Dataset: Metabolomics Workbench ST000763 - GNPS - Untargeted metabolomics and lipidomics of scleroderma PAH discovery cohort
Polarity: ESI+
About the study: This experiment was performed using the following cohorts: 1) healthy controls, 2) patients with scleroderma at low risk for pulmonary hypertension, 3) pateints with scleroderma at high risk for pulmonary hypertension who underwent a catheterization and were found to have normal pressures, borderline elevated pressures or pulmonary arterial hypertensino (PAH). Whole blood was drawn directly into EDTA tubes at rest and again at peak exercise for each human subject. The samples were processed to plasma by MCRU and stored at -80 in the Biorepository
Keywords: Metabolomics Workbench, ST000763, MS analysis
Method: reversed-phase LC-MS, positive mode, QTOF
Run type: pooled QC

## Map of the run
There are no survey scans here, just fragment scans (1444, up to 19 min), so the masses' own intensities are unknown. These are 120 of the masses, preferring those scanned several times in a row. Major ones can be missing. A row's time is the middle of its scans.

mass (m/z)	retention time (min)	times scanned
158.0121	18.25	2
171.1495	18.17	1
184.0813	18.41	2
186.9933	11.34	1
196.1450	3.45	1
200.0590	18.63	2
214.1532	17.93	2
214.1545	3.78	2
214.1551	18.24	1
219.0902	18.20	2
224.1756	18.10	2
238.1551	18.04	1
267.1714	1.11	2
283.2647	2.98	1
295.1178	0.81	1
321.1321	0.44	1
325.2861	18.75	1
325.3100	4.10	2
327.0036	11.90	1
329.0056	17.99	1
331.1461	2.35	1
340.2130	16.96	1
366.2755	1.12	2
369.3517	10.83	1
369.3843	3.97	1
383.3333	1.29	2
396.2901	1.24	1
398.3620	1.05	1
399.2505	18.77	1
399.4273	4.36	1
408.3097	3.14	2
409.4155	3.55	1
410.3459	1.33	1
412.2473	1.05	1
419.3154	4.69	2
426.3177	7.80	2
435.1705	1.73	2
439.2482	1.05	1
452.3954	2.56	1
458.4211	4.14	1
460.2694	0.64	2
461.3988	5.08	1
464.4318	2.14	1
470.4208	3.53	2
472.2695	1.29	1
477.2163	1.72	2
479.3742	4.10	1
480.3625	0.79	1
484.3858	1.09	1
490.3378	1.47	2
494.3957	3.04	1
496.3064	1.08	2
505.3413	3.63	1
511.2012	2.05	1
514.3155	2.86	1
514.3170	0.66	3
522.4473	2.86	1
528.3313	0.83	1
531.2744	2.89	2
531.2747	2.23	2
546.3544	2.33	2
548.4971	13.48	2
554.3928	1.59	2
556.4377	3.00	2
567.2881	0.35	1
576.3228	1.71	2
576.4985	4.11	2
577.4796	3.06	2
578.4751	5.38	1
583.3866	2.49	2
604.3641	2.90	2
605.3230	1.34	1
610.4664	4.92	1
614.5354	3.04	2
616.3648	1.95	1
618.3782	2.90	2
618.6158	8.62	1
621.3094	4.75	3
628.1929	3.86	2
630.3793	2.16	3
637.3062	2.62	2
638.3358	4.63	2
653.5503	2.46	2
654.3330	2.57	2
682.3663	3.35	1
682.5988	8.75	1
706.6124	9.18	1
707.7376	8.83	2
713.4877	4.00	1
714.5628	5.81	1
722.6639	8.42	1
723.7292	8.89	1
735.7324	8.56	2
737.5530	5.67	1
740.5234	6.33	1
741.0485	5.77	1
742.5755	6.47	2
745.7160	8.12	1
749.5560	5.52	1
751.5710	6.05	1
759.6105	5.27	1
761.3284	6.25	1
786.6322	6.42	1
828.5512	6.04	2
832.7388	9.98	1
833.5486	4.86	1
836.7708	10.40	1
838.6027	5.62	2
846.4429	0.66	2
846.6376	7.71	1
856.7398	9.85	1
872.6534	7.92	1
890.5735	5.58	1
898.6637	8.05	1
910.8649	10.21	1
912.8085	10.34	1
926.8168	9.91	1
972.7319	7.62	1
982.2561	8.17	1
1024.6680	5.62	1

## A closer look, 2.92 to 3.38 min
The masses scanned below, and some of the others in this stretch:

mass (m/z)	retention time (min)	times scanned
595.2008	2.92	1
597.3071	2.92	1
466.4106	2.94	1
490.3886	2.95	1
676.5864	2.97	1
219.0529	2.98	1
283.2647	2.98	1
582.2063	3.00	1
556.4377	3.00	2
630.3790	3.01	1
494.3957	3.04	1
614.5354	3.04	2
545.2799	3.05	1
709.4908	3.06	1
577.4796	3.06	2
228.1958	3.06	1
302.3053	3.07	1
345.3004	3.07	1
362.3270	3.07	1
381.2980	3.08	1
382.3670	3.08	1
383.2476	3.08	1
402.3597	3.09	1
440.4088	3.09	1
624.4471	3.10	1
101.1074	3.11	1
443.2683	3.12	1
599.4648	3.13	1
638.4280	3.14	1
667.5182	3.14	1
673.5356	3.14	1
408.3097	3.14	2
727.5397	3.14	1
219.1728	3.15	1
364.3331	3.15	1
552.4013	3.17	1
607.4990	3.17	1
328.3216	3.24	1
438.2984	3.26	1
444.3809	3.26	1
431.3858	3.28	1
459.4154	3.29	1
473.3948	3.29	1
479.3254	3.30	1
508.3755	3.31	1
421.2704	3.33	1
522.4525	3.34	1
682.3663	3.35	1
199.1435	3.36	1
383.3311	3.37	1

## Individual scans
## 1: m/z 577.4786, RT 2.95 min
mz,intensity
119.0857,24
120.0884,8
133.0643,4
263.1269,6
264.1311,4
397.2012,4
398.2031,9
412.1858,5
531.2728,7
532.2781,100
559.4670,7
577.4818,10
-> Best ion formula, uncertain: C36H65O5+. A better scan would help confirm this. Much of the strong signal is not assigned to this ion.

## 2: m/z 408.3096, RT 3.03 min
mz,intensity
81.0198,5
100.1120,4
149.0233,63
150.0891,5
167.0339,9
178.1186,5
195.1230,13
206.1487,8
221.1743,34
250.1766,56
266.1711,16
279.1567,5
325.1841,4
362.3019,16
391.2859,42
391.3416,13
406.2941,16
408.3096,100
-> Likely formula C24H38O4 ([M+NH4]+, ion C24H42NO4+). Estimated probability 0.82. Likely class: Benzene and substituted derivatives.
Peaks:
- 149.0233: C8H5O3+
- 167.0339: C8H7O4+
- 221.1743: C11H25O4+ (loss of C13H17N)
- 391.2859: C24H39O4+ (loss of NH3)
- 408.3096: C24H42NO4+ precursor

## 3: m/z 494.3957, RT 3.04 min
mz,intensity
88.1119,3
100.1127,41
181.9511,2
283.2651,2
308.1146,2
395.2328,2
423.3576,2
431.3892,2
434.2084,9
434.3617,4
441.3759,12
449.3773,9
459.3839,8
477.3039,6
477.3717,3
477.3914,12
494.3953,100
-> Best ion formula, uncertain: C28H52N3O4+. Estimated probability 0.56.
Peaks:
- 88.1119: C5H14N+
- 100.1127: C6H14N+
- 283.2651: C18H35O2+
- 423.3576: C25H47N2O3+ (loss of C3H5NO)
- 434.3617: C27H48NO3+ (loss of CH4N2O)
- 449.3773: C27H49N2O3+ (loss of CH3NO)
- 477.3717: C28H49N2O4+ (loss of NH3)
- 494.3953: C28H52N3O4+ precursor

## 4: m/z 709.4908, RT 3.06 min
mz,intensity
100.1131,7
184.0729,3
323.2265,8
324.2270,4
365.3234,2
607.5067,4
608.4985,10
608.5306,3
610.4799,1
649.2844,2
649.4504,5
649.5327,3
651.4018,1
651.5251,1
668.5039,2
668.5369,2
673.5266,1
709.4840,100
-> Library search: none. Formula: undetermined. By mass alone: 100.1131 C6H14N+.

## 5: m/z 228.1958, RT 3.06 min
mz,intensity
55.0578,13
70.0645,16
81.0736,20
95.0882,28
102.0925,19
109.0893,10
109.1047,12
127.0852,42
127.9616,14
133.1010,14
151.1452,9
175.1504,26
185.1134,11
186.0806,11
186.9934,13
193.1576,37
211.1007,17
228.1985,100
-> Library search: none. Formula: undetermined. By mass alone: 102.0925 C5H12NO+, 70.0645 C4H8N+. Possible markers: 70.0645 (proline immonium).

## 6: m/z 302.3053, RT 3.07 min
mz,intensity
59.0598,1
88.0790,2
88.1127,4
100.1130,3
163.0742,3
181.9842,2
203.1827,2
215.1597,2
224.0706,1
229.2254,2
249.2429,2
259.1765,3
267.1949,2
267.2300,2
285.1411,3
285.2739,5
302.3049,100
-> The ion is C18H40NO2+.

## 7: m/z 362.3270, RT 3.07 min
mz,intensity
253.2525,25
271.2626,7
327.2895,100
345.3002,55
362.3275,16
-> Likely the lipid MG 17:0 (C20H40O4, [M+NH4]+). Estimated probability 0.83.
Peaks:
- 253.2525: C17H33O+
- 271.2626: C17H35O2+ (loss of C3H9NO2)
- 327.2895: C20H39O3+ (loss of H2O + NH3)
- 345.3002: C20H41O4+ (loss of NH3)
- 362.3275: C20H44NO4+ precursor

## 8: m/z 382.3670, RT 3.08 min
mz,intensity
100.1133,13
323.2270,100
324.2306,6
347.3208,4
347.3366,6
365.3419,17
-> Best ion formula, uncertain: C24H48NO2+.

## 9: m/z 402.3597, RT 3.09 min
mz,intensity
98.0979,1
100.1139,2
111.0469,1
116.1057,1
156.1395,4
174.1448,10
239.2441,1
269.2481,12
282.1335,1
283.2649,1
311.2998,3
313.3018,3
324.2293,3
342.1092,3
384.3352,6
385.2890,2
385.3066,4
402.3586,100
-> Best ion formula, uncertain: C23H48NO4+. A better scan would help confirm this.

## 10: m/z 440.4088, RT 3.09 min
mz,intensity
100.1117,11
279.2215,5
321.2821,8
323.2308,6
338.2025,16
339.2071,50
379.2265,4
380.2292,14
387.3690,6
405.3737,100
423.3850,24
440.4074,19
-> Best ion formula, uncertain: C27H54NO3+. A better scan would help confirm this. Estimated probability 0.70.
Peaks:
- 100.1117: C6H14N+
- 405.3737: C27H49O2+ (loss of H2O + NH3)
- 423.3850: C27H51O3+ (loss of NH3)
- 440.4074: C27H54NO3+ precursor

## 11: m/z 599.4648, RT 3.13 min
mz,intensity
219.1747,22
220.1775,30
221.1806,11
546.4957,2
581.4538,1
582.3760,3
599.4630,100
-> Best ion formula, uncertain: C36H64NaO5+. This ion alone may not settle the call.

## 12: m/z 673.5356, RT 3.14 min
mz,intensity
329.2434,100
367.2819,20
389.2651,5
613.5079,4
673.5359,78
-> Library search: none. Candidate ion formulas, none certain: C37H73N2O8+, score 0.20.

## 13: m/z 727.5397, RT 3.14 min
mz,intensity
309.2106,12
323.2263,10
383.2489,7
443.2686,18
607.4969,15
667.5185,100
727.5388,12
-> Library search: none. Candidate ion formulas, none certain: C40H76N2O7P+, score 0.15. Losses from the precursor: C2H4O2 to 667.5185.

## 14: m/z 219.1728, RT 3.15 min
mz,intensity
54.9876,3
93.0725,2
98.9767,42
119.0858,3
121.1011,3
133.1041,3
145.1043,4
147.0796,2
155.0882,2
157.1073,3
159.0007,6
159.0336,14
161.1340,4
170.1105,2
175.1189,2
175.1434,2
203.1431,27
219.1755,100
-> Best ion formula, uncertain: C15H23O+. A better scan would help confirm this.

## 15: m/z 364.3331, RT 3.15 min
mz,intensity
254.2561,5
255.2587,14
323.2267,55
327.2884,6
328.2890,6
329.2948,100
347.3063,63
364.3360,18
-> Best ion formula, uncertain: C20H47NO2P+. This ion alone may not settle the call. Estimated probability 0.62.
Peaks:
- 347.3063: C20H44O2P+ (loss of NH3)
- 364.3360: C20H47NO2P+ precursor

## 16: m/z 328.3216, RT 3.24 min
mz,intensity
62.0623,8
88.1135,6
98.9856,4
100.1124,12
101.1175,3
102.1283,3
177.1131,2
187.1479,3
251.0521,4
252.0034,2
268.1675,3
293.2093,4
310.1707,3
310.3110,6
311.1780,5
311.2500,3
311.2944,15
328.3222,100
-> Tentatively NAE 18:0, CCCCCCCCCCCCCCCCCC(=O)NCCO or a related isomer (C20H41NO2, [M+H]+).

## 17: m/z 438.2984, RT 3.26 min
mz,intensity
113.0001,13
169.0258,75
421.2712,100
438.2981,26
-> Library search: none. Candidate ion formulas, none certain: C21H45NO6P+, score 0.82. Assuming C21H45NO6P+: assigned product ions: 421.2712 C21H42O6P+, 169.0258 C4H10O5P+, 113.0001 CH6O4P+. Losses from the precursor: NH3 to 421.2712.

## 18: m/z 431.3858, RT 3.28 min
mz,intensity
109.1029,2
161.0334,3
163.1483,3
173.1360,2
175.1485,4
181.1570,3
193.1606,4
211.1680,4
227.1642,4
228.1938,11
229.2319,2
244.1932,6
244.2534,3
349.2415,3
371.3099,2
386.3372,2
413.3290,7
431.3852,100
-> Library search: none. Formula: undetermined. By mass alone: 163.1483 C12H19+.

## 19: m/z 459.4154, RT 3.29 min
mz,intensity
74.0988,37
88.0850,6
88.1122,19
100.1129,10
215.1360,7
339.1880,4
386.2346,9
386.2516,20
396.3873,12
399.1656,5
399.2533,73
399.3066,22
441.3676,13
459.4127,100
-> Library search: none. Formula: undetermined. By mass alone: 100.1129 C6H14N+, 88.1122 C5H14N+.

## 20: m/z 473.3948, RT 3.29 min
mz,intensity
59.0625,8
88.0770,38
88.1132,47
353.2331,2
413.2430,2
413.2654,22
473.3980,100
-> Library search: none. Formula: undetermined. By mass alone: 88.1132 C5H14N+, 88.0770 C4H10NO+.

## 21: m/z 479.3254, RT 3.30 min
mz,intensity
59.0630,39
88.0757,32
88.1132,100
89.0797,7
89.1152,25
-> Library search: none. Formula: undetermined. By mass alone: 88.1132 C5H14N+, 88.0757 C4H10NO+.

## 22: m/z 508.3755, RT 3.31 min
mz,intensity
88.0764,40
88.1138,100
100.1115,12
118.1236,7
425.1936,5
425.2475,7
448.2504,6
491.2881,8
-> Best ion formula, uncertain: C28H55KNO4+. This ion alone may not settle the call.

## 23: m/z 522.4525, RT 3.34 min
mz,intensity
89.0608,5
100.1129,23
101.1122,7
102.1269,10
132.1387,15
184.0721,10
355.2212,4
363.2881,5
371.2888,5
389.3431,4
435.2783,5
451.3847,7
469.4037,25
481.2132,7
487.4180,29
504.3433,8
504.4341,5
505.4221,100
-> Level 4: C32H60NO4+.
Peaks:
- 363.2881: C23H39O3+ (loss of C9H21NO)
- 389.3431: C26H45O2+ (loss of C6H15NO2)
- 469.4037: C32H53O2+ (loss of 2 H2O + NH3)
- 487.4180: C32H55O3+ (loss of H2O + NH3)
- 505.4221: C32H57O4+ (loss of NH3)

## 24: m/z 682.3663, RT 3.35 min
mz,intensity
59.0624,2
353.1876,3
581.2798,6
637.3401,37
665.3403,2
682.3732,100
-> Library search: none. Candidate ion formulas, none certain: C31H56NO15+, score 0.35.

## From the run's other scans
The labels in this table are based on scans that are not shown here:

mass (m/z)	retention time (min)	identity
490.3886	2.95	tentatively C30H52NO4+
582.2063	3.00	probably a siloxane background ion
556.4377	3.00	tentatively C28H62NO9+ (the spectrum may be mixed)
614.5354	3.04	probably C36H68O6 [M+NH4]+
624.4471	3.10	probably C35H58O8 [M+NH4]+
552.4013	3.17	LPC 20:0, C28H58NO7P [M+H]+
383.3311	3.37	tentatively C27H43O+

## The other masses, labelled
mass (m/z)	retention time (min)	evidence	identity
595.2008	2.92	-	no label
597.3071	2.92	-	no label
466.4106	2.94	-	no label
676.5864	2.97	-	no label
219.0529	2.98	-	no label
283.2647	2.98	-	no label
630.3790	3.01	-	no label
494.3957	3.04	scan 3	tentatively C28H52N3O4+
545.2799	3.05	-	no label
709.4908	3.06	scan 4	no label
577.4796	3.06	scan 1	tentatively C36H65O5+ (the spectrum may be mixed)
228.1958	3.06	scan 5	no label
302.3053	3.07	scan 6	probably C18H40NO2+
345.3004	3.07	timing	probably [M+H]+ of the molecule that gives 362.3270 (likely MG 17:0)
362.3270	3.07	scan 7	likely MG 17:0, C20H40O4 [M+NH4]+
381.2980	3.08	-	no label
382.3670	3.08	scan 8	tentatively C24H48NO2+
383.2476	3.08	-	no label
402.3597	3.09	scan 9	tentatively C23H48NO4+
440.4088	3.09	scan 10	tentatively C27H54NO3+
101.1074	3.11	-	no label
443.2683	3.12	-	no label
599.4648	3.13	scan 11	tentatively C36H64NaO5+
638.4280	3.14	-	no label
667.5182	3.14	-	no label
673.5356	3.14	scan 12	no label
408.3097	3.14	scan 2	probably C24H38O4 [M+NH4]+
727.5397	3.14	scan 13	no label
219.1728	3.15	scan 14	tentatively C15H23O+
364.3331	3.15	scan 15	tentatively C20H47NO2P+
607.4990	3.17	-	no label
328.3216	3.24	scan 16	tentatively NAE 18:0 or an isomer, C20H41NO2 [M+H]+
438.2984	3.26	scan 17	no label
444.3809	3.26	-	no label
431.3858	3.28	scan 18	no label
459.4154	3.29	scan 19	no label
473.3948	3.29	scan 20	no label
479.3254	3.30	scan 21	no label
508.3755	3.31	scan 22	tentatively C28H55KNO4+
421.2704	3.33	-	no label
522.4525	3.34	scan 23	C32H60NO4+
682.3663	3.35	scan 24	no label
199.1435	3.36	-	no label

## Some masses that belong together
- At 3.07 min, 2 masses probably come from one molecule, likely MG 17:0 (C20H40O4): 362.3270 [M+NH4]+ and 345.3004 [M+H]+.